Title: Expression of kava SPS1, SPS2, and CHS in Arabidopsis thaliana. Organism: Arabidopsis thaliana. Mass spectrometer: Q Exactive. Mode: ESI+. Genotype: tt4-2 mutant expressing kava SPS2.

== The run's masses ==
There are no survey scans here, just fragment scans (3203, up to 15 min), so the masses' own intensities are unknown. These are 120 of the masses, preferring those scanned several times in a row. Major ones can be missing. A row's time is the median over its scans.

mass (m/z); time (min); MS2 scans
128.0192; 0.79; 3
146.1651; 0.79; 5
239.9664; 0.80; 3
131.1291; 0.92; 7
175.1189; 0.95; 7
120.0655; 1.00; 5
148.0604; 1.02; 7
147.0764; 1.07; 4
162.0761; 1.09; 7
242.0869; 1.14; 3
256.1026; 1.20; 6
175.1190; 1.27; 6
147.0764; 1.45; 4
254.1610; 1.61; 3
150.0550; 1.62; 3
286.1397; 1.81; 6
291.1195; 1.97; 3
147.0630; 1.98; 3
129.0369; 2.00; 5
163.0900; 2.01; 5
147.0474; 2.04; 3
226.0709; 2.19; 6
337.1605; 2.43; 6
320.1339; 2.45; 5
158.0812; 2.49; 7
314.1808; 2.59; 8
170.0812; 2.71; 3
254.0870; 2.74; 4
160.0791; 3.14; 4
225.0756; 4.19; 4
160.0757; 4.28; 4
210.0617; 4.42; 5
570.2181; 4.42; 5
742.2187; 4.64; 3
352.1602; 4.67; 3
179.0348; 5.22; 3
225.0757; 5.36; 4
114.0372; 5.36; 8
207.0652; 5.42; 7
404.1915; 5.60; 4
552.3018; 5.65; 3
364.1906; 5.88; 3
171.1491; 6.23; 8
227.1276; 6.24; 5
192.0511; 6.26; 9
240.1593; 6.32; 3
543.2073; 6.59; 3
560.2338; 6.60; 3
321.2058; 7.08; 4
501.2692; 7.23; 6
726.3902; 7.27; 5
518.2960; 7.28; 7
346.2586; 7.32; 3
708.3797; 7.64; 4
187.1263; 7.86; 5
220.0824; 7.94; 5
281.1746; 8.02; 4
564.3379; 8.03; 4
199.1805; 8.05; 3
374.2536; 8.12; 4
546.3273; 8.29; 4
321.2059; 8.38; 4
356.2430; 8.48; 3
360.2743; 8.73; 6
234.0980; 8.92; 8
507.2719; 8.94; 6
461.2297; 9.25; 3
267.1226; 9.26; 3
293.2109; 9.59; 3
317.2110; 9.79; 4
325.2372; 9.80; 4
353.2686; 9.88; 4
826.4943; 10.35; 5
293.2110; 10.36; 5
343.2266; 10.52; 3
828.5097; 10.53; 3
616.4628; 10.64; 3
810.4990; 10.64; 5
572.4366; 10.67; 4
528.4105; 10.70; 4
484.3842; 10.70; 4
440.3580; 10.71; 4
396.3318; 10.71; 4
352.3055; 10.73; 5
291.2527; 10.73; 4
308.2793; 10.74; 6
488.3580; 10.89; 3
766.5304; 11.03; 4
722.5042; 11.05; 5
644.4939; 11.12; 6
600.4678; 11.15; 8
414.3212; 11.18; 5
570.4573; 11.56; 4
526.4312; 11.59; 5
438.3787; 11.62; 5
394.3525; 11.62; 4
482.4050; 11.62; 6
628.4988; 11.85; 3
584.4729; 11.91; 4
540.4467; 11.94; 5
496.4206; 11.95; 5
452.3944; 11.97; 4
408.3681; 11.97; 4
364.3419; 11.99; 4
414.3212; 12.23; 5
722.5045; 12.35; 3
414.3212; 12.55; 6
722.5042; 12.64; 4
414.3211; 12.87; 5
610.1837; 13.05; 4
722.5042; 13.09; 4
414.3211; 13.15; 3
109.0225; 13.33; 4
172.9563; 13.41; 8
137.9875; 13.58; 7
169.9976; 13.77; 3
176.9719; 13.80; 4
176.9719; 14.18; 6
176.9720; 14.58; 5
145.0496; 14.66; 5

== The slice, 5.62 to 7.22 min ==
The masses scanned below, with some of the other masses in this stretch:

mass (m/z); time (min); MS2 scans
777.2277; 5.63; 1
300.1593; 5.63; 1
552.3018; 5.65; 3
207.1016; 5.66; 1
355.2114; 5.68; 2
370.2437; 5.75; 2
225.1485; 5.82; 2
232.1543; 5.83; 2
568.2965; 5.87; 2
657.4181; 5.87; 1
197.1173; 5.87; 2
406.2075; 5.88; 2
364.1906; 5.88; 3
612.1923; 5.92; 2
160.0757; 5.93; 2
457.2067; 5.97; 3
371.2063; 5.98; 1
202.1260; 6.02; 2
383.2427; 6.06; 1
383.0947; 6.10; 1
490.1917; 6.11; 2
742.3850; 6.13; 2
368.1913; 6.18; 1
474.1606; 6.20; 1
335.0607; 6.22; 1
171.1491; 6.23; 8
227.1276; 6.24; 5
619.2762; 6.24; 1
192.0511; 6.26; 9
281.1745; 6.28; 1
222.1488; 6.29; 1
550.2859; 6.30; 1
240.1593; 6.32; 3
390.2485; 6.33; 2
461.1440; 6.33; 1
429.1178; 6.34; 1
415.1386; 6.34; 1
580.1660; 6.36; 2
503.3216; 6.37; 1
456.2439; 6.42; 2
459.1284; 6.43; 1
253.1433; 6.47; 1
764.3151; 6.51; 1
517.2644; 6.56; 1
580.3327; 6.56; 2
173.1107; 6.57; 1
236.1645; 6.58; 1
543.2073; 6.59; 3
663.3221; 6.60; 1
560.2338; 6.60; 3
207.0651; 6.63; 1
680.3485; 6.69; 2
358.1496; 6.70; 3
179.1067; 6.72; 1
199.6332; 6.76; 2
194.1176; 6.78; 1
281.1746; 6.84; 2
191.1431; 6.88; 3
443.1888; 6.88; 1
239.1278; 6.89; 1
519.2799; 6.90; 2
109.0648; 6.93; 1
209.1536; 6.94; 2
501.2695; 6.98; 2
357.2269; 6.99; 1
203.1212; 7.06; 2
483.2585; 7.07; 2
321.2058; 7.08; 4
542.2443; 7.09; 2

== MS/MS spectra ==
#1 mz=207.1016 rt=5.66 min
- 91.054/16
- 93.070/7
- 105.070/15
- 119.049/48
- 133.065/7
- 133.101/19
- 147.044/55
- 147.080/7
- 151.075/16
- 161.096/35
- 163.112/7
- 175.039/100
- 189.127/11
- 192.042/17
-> The ion is C12H15O3+.
Assigned peaks: 91.054 C7H7+; 93.070 C7H9+; 105.070 C8H9+; 119.049 C8H7O+; 133.065 C9H9O+; 133.101 C10H13+; 147.044 C9H7O2+; 147.080 C10H11O+; 151.075 C9H11O2+; 161.096 C11H13O+; 163.112 C11H15O+

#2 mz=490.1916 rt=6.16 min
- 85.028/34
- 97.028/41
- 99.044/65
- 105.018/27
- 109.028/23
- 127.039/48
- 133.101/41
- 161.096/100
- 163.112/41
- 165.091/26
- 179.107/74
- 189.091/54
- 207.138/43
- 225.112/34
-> Ion C21H32NO12+, likely [M+NH4]+ of C21H28O12; structure open.
Assigned peaks: 85.028 C4H5O2+; 97.028 C5H5O2+; 99.044 C5H7O2+; 105.018 C3H5O4+; 109.028 C6H5O2+; 127.039 C6H7O3+; 133.101 C10H13+; 161.096 C11H13O+; 163.112 C11H15O+; 165.091 C10H13O2+; 179.107 C11H15O2+; 189.091 C12H13O2+; 207.138 C13H19O2+; 225.112 C12H17O4+

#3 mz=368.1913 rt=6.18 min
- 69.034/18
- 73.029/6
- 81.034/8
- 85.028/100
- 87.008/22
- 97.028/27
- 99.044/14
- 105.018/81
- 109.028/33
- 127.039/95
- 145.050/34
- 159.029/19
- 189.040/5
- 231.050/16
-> Ion C15H30NO9+, likely [M+NH4]+ of C15H26O9; structure open. Likely class: Fatty Acyls.
Ranked candidates for C15H26O9 [M+NH4]+: CCCCCCOC1OC(COC(=O)CC(=O)O)C(O)C(O)C1O (in silico) 0.18; none of these 0.82
Assigned peaks: 69.034 C4H5O+; 73.029 C3H5O2+; 81.034 C5H5O+; 85.028 C4H5O2+; 87.008 C3H3O3+; 97.028 C5H5O2+; 99.044 C5H7O2+; 105.018 C3H5O4+; 109.028 C6H5O2+; 127.039 C6H7O3+; 145.050 C6H9O4+; 159.029 C6H7O5+; 189.040 C7H9O6+

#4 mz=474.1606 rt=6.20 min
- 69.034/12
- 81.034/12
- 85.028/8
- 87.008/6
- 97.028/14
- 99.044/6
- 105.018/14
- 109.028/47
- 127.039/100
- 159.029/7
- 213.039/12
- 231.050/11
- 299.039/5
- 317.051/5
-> Ion C20H28NO12+, likely [M+NH4]+ of C20H24O12; structure open.
Assigned peaks: 69.034 C4H5O+; 81.034 C5H5O+; 85.028 C4H5O2+; 87.008 C3H3O3+; 97.028 C5H5O2+; 99.044 C5H7O2+; 105.018 C3H5O4+; 109.028 C6H5O2+; 127.039 C6H7O3+; 159.029 C6H7O5+; 213.039 C9H9O6+; 231.050 C9H11O7+; 299.039 C12H11O9+; 317.051 C12H13O10+

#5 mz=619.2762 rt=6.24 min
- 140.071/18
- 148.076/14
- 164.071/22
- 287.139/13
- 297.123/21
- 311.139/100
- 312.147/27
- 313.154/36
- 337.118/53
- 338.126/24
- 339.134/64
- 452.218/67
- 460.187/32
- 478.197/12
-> Ion C33H39N4O8+, likely [M+H]+ of C33H38N4O8; structure open. Likely class: Tetrapyrroles and derivatives.
Ranked candidates for C33H38N4O8 [M+H]+: C=CC1=C(C)C(Cc2[nH]c(C3c4[nH]c(CC5NC(=O)C(C)=C5CCO)c(C)c4C(=O)C3C(=O)O)c(CCC(=O)O)c2C)NC1=O (in silico) 0.17; none of these 0.83
Assigned peaks: 140.071 C7H10NO2+; 148.076 C9H10NO+; 164.071 C9H10NO2+; 287.139 C16H19N2O3+; 297.123 C17H17N2O3+; 311.139 C18H19N2O3+; 312.147 C18H20N2O3+•; 313.154 C18H21N2O3+; 337.118 C19H17N2O4+; 338.126 C19H18N2O4+•; 339.134 C19H19N2O4+; 452.218 C25H30N3O5+; 460.187 C26H26N3O5+; 478.197 C26H28N3O6+

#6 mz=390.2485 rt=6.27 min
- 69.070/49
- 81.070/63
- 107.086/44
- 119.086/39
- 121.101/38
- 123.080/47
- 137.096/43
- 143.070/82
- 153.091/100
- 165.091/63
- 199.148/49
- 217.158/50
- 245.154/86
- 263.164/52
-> Ion C19H36NO7+, likely [M+NH4]+ of C19H32O7; structure open.
Assigned peaks: 69.070 C5H9+; 81.070 C6H9+; 107.086 C8H11+; 119.086 C9H11+; 121.101 C9H13+; 123.080 C8H11O+; 137.096 C9H13O+; 143.070 C7H11O3+; 153.091 C9H13O2+; 165.091 C10H13O2+; 199.148 C15H19+; 245.154 C16H21O2+; 263.164 C16H23O3+

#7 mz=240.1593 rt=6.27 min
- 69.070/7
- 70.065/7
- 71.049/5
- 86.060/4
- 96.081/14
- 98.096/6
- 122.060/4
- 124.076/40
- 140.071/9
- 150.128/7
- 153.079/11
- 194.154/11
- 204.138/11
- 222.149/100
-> Ion C13H22NO3+, likely [M+H]+ of C13H21NO3; structure open.
Assigned peaks: 69.070 C5H9+; 70.065 C4H8N+; 71.049 C4H7O+; 96.081 C6H10N+; 98.096 C6H12N+; 122.060 C7H8NO+; 124.076 C7H10NO+; 140.071 C7H10NO2+; 150.128 C10H16N+; 153.079 C8H11NO2+•; 194.154 C12H20NO+; 204.138 C13H18NO+; 222.149 C13H20NO2+

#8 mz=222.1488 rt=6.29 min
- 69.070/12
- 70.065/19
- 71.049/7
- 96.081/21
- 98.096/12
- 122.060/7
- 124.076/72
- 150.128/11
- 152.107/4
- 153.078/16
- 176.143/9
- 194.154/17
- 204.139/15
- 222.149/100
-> Elutes with scan 7, and the two masses fit one molecule, C13H21NO3, as [M+H]+ there and [M+H-H2O]+ here. That would make the ion C13H20NO2+.
Assigned peaks: 69.070 C5H9+; 70.065 C4H8N+; 71.049 C4H7O+; 96.081 C6H10N+; 98.096 C6H12N+; 122.060 C7H8NO+; 124.076 C7H10NO+; 150.128 C10H16N+; 152.107 C9H14NO+; 153.078 C8H11NO2+•; 176.143 C12H18N+; 194.154 C12H20NO+; 204.139 C13H18NO+; 222.149 C13H20NO2+ (precursor)

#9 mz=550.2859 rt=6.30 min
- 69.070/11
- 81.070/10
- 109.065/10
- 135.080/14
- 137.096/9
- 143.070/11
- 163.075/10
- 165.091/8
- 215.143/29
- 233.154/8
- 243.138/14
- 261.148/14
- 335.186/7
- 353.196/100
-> Ion C25H44NO12+, likely [M+NH4]+ of C25H40O12; structure open.
Assigned peaks: 69.070 C5H9+; 81.070 C6H9+; 109.065 C7H9O+; 135.080 C9H11O+; 137.096 C9H13O+; 143.070 C7H11O3+; 163.075 C10H11O2+; 165.091 C10H13O2+; 215.143 C15H19O+; 233.154 C15H21O2+; 243.138 C16H19O2+; 261.148 C16H21O3+; 353.196 C19H29O6+

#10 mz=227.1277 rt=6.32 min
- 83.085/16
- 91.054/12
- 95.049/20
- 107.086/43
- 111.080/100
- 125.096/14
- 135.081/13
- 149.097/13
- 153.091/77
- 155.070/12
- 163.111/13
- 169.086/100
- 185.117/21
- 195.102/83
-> Ion C12H19O4+, likely [M+H]+ of C12H18O4; structure open. Likely class: Keto acids and derivatives.
Assigned peaks: 83.085 C6H11+; 91.054 C7H7+; 95.049 C6H7O+; 107.086 C8H11+; 111.080 C7H11O+; 125.096 C8H13O+; 135.081 C9H11O+; 149.097 C10H13O+; 153.091 C9H13O2+; 155.070 C8H11O3+; 163.111 C11H15O+; 169.086 C9H13O3+; 185.117 C10H17O3+; 195.102 C11H15O3+

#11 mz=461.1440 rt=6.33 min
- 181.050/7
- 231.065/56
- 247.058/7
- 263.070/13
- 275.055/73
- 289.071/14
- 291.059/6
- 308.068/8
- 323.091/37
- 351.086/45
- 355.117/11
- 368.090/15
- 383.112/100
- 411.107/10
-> Ion C23H25O10+, likely [M+H]+ of C23H24O10; structure open. Likely class: Aryltetralin lignans.
Ranked candidates for C23H24O10 [M+H]+: COC(=O)C1C(C(=O)O)=Cc2cc(OC)c(O)c(OC)c2C1c1cc(OC)c(O)c(OC)c1 (in silico) 0.11; none of these 0.89
Assigned peaks: 181.050 C9H9O4+; 231.065 C13H11O4+; 263.070 C17H11O3+; 275.055 C14H11O6+; 289.071 C15H13O6+; 323.091 C19H15O5+; 351.086 C20H15O6+; 355.117 C20H19O6+; 368.090 C20H16O7+•; 383.112 C21H19O7+; 411.107 C22H19O8+

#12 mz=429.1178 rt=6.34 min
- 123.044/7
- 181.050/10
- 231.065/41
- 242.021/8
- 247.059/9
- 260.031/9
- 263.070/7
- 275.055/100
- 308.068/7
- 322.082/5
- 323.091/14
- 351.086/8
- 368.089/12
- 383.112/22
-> The ion is C22H21O9+.
Assigned peaks: 123.044 C7H7O2+; 181.050 C9H9O4+; 231.065 C13H11O4+; 263.070 C17H11O3+; 275.055 C14H11O6+; 323.091 C19H15O5+; 351.086 C20H15O6+; 368.089 C20H16O7+•; 383.112 C21H19O7+

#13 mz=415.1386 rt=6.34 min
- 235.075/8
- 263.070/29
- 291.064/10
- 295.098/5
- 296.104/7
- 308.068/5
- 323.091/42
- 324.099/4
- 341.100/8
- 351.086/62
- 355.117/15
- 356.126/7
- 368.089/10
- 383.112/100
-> Ion C22H23O8+, likely [M+H]+ of C22H22O8; structure open.
Ranked candidates for C22H22O8 [M+H]+: COC(=O)C=Cc1cc(OC)c2c(c1)C(C(=O)OC)C(c1ccc(O)c(OC)c1)O2 0.11; COC(=O)C=Cc1cc(C=CC(=O)OC)c(C=CC(=O)OC)cc1C=CC(=O)OC 0.04; COC(=O)C=Cc1cc(OC)c(O)c(-c2cc(C=CC(=O)OC)cc(OC)c2O)c1 0.03; none of these 0.82
Assigned peaks: 235.075 C16H11O2+; 263.070 C17H11O3+; 323.091 C19H15O5+; 351.086 C20H15O6+; 355.117 C20H19O6+; 383.112 C21H19O7+

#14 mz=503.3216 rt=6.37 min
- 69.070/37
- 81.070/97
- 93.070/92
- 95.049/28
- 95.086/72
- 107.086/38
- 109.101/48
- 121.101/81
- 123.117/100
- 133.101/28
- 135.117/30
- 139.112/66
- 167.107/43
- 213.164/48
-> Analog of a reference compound (C=C1C(OC2OC(CO)C(O)C(O)C2O)CC2C(C)(C)C(O)CCC2(C)C1CCC(C)=CCO); mass difference +18.0106, +H2O. 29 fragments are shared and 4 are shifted. Ion formula C26H47O9+. The link is tentative.
Assigned peaks: 69.070 C5H9+; 81.070 C6H9+; 93.070 C7H9+; 95.086 C7H11+; 107.086 C8H11+; 109.101 C8H13+; 121.101 C9H13+; 123.117 C9H15+; 133.101 C10H13+; 135.117 C10H15+; 139.112 C9H15O+; 213.164 C16H21+

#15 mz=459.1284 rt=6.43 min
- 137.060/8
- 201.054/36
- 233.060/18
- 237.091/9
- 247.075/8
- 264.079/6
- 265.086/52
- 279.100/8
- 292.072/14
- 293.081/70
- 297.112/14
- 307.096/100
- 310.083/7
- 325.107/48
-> Ion C23H23O10+, likely [M+H]+ of C23H22O10; structure open.
Assigned peaks: 137.060 C8H9O2+; 201.054 C12H9O3+; 233.060 C16H9O2+; 237.091 C16H13O2+; 247.075 C17H11O2+; 265.086 C17H13O3+; 293.081 C18H13O4+; 297.112 C18H17O4+; 307.096 C19H15O4+; 325.107 C19H17O5+

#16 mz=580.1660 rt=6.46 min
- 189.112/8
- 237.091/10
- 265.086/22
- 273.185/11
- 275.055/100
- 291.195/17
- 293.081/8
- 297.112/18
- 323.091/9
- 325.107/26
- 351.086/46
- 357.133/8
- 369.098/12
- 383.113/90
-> Best ion formula, uncertain: C26H30NO14+.
Assigned peaks: 189.112 C9H17O4+; 237.091 C16H13O2+; 265.086 C17H13O3+; 273.185 C18H25O2+; 275.055 C14H11O6+; 293.081 C18H13O4+; 297.112 C18H17O4+; 323.091 C19H15O5+; 325.107 C19H17O5+; 351.086 C20H15O6+; 357.133 C20H21O6+; 369.098 C20H17O7+; 383.113 C21H19O7+

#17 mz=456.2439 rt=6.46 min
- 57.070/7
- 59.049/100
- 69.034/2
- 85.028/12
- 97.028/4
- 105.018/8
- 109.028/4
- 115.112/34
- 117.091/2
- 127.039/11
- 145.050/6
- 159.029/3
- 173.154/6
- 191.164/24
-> Ion C19H38NO11+, likely [M+NH4]+ of C19H34O11; structure open. Likely class: Fatty Acyls.
Assigned peaks: 57.070 C4H9+; 59.049 C3H7O+; 85.028 C4H5O2+; 97.028 C5H5O2+; 105.018 C3H5O4+; 115.112 C7H15O+; 127.039 C6H7O3+; 145.050 C6H9O4+; 173.154 C10H21O2+; 191.164 C10H23O3+

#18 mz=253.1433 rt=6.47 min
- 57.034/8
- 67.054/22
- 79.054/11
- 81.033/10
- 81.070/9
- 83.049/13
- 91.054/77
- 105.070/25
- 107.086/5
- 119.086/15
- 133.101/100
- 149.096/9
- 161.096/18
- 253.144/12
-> The ion is C14H21O4+.
Assigned peaks: 57.034 C3H5O+; 67.054 C5H7+; 79.054 C6H7+; 81.033 C5H5O+; 81.070 C6H9+; 83.049 C5H7O+; 91.054 C7H7+; 105.070 C8H9+; 107.086 C8H11+; 119.086 C9H11+; 133.101 C10H13+; 149.096 C10H13O+; 161.096 C11H13O+; 253.144 C14H21O4+ (precursor)

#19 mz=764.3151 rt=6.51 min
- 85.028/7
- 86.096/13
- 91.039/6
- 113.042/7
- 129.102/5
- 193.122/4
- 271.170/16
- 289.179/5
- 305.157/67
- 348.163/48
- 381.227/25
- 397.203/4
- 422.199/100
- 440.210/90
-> Precursor loses C12H20O10 to 440.210. Low-mass fragments fit 129.102 C6H13N2O+, 91.039 C3H7O3+, 86.096 C5H12N+, 85.028 C4H5O2+. No confident formula. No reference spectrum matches.

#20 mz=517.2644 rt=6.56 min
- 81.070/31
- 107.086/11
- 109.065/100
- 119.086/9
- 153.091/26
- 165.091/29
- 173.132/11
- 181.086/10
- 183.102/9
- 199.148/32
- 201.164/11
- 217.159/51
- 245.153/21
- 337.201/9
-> The ion is C25H41O11+.
Assigned peaks: 81.070 C6H9+; 107.086 C8H11+; 109.065 C7H9O+; 119.086 C9H11+; 153.091 C9H13O2+; 165.091 C10H13O2+; 173.132 C13H17+; 181.086 C10H13O3+; 183.102 C10H15O3+; 199.148 C15H19+; 201.164 C15H21+; 217.159 C15H21O+; 245.153 C16H21O2+; 337.201 C19H29O5+

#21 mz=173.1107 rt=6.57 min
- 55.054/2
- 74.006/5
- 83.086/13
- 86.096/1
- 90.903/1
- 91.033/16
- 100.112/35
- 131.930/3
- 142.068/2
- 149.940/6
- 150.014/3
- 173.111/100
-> Ion C8H17N2S+, likely [M+H]+ of C8H16N2S; structure open. Likely class: Thioureas.
Ranked candidates for C8H16N2S [M+H]+: 1-cyclohexyl-3-methylthiourea, CNC(=S)NC1CCCCC1 0.44; none of these 0.56
Assigned peaks: 55.054 C4H7+; 74.006 C2H4NS+; 83.086 C6H11+; 91.033 C2H7N2S+; 100.112 C6H14N+; 142.068 C7H12NS+; 173.111 C8H17N2S+ (precursor)

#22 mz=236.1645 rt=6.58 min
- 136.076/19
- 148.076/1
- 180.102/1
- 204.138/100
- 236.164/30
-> The ion is C14H22NO2+.
Assigned peaks: 136.076 C8H10NO+; 204.138 C13H18NO+; 236.164 C14H22NO2+ (precursor)

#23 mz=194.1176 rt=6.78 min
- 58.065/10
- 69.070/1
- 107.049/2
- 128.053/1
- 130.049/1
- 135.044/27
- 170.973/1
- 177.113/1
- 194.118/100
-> [M]+ of C11H16NO2; a weak lead is (4-carboxyphenyl)methyl-trimethylazanium, C[N+](C)(C)Cc1ccc(C(=O)O)cc1 or something close to it.
Ranked candidates for C11H16NO2 [M]+: (4-carboxyphenyl)methyl-trimethylazanium, C[N+](C)(C)Cc1ccc(C(=O)O)cc1 0.35; (3-carboxyphenyl)methyl-trimethylazanium, C[N+](C)(C)Cc1cccc(C(=O)O)c1 0.06; none of these 0.59
Assigned peaks: 58.065 C3H8N+; 69.070 C5H9+; 107.049 C7H7O+; 135.044 C8H7O2+; 194.118 C11H16NO2+ (precursor)

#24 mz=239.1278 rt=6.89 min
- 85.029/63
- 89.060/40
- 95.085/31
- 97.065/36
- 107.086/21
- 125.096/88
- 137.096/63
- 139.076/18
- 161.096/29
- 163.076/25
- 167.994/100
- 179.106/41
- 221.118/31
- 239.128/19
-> Ion C13H19O4+, likely [M+H]+ of C13H18O4; structure open.
Assigned peaks: 85.029 C4H5O2+; 89.060 C4H9O2+; 95.085 C7H11+; 97.065 C6H9O+; 107.086 C8H11+; 125.096 C8H13O+; 137.096 C9H13O+; 139.076 C8H11O2+; 161.096 C11H13O+; 163.076 C10H11O2+; 179.106 C11H15O2+; 221.118 C13H17O3+; 239.128 C13H19O4+ (precursor)

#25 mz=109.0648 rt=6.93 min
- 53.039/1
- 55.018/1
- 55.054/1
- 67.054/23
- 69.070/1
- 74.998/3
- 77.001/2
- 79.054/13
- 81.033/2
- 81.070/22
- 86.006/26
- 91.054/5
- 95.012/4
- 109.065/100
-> Ion C7H9O+, likely [M+H]+ of C7H8O; structure open.
Assigned peaks: 67.054 C5H7+; 79.054 C6H7+; 81.033 C5H5O+; 81.070 C6H9+; 91.054 C7H7+; 109.065 C7H9O+ (precursor)

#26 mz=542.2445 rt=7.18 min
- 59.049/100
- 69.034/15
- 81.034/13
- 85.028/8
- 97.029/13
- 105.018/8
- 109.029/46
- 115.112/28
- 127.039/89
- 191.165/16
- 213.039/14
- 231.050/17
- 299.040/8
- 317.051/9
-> Ion C22H40NO14+, likely [M+NH4]+ of C22H36O14; structure open.
Assigned peaks: 59.049 C3H7O+; 69.034 C4H5O+; 81.034 C5H5O+; 85.028 C4H5O2+; 97.029 C5H5O2+; 105.018 C3H5O4+; 109.029 C6H5O2+; 115.112 C7H15O+; 127.039 C6H7O3+; 191.165 C10H23O3+; 213.039 C9H9O6+; 231.050 C9H11O7+

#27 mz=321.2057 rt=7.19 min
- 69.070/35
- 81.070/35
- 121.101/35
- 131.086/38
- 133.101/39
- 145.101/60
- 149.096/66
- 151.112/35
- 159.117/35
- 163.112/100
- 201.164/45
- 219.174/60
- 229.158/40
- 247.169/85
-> The ion is C19H29O4+. May be an in-source fragment.
Assigned peaks: 69.070 C5H9+; 81.070 C6H9+; 121.101 C9H13+; 131.086 C10H11+; 133.101 C10H13+; 145.101 C11H13+; 149.096 C10H13O+; 151.112 C10H15O+; 159.117 C12H15+; 163.112 C11H15O+; 201.164 C15H21+; 219.174 C15H23O+; 229.158 C16H21O+; 247.169 C16H23O2+

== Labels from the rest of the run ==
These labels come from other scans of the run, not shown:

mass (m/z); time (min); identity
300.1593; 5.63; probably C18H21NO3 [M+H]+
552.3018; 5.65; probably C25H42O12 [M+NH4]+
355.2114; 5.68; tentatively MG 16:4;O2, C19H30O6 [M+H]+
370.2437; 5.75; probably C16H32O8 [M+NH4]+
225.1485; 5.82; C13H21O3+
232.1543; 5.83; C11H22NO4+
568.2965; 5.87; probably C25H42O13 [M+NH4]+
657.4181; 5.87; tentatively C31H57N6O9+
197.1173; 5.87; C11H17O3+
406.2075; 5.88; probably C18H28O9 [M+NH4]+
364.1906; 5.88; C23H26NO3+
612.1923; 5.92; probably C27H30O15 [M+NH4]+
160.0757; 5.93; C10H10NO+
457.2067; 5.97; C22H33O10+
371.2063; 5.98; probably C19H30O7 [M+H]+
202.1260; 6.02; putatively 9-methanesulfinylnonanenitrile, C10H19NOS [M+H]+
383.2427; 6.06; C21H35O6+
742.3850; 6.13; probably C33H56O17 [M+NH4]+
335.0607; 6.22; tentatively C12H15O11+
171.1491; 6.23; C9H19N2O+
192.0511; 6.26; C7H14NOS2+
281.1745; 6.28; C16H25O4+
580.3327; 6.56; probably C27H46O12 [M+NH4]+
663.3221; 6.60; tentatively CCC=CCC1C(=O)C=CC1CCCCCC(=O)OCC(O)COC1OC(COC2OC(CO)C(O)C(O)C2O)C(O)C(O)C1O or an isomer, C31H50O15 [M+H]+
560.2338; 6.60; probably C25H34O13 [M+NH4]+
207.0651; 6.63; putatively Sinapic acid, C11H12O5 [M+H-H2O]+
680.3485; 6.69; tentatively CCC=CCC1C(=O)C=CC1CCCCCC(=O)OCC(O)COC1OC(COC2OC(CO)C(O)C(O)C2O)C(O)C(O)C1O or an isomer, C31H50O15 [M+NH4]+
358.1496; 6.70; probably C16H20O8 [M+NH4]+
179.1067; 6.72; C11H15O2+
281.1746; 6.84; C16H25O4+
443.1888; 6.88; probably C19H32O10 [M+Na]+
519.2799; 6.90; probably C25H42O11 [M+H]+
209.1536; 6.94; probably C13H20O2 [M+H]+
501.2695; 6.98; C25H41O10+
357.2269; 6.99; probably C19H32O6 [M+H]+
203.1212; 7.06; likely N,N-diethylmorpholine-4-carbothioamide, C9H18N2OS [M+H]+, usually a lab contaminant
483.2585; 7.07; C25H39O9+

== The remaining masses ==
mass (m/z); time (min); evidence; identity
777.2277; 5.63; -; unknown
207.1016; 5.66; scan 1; C12H15O3+
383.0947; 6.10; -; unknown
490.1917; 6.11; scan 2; probably C21H28O12 [M+NH4]+
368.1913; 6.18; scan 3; probably C15H26O9 [M+NH4]+
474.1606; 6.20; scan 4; probably C20H24O12 [M+NH4]+
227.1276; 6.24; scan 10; probably C12H18O4 [M+H]+
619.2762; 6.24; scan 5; probably C33H38N4O8 [M+H]+
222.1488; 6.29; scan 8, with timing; probably [M+H-H2O]+ of the molecule that gives 240.1593 (C13H21NO3)
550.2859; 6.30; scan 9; probably C25H40O12 [M+NH4]+
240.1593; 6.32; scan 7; probably C13H21NO3 [M+H]+
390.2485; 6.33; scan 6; probably C19H32O7 [M+NH4]+
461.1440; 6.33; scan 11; probably C23H24O10 [M+H]+
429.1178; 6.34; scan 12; C22H21O9+
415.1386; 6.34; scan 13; probably C22H22O8 [M+H]+
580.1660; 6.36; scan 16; tentatively C26H30NO14+
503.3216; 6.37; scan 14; C26H47O9+
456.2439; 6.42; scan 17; probably C19H34O11 [M+NH4]+
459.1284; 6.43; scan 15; probably C23H22O10 [M+H]+
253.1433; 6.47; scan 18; C14H21O4+
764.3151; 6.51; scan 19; unknown
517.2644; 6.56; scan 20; C25H41O11+
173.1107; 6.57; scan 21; probably C8H16N2S [M+H]+
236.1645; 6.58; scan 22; C14H22NO2+
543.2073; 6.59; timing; probably [M+H]+ of the molecule that gives 560.2338 (C25H34O13)
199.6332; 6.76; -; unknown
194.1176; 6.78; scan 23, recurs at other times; tentatively (4-carboxyphenyl)methyl-trimethylazanium or an isomer, C11H16NO2 [M]+, usually a lab contaminant (perhaps background, or a peak's tail)
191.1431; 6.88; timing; probably [M+H-H2O]+ of the molecule that gives 209.1536 (C13H20O2)
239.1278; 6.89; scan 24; probably C13H18O4 [M+H]+
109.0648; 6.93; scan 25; probably C7H8O [M+H]+
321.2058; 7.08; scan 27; C19H29O4+
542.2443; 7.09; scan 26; probably C22H36O14 [M+NH4]+

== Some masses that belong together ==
- At 6.32 min, 2 masses probably come from one molecule, C13H21NO3: 240.1593 [M+H]+ and 222.1488 [M+H-H2O]+.
- At 6.60 min, 2 masses probably come from one molecule, C25H34O13: 560.2338 [M+NH4]+ and 543.2073 [M+H]+.
- At 6.94 min, 2 masses probably come from one molecule, C13H20O2: 209.1536 [M+H]+ and 191.1431 [M+H-H2O]+.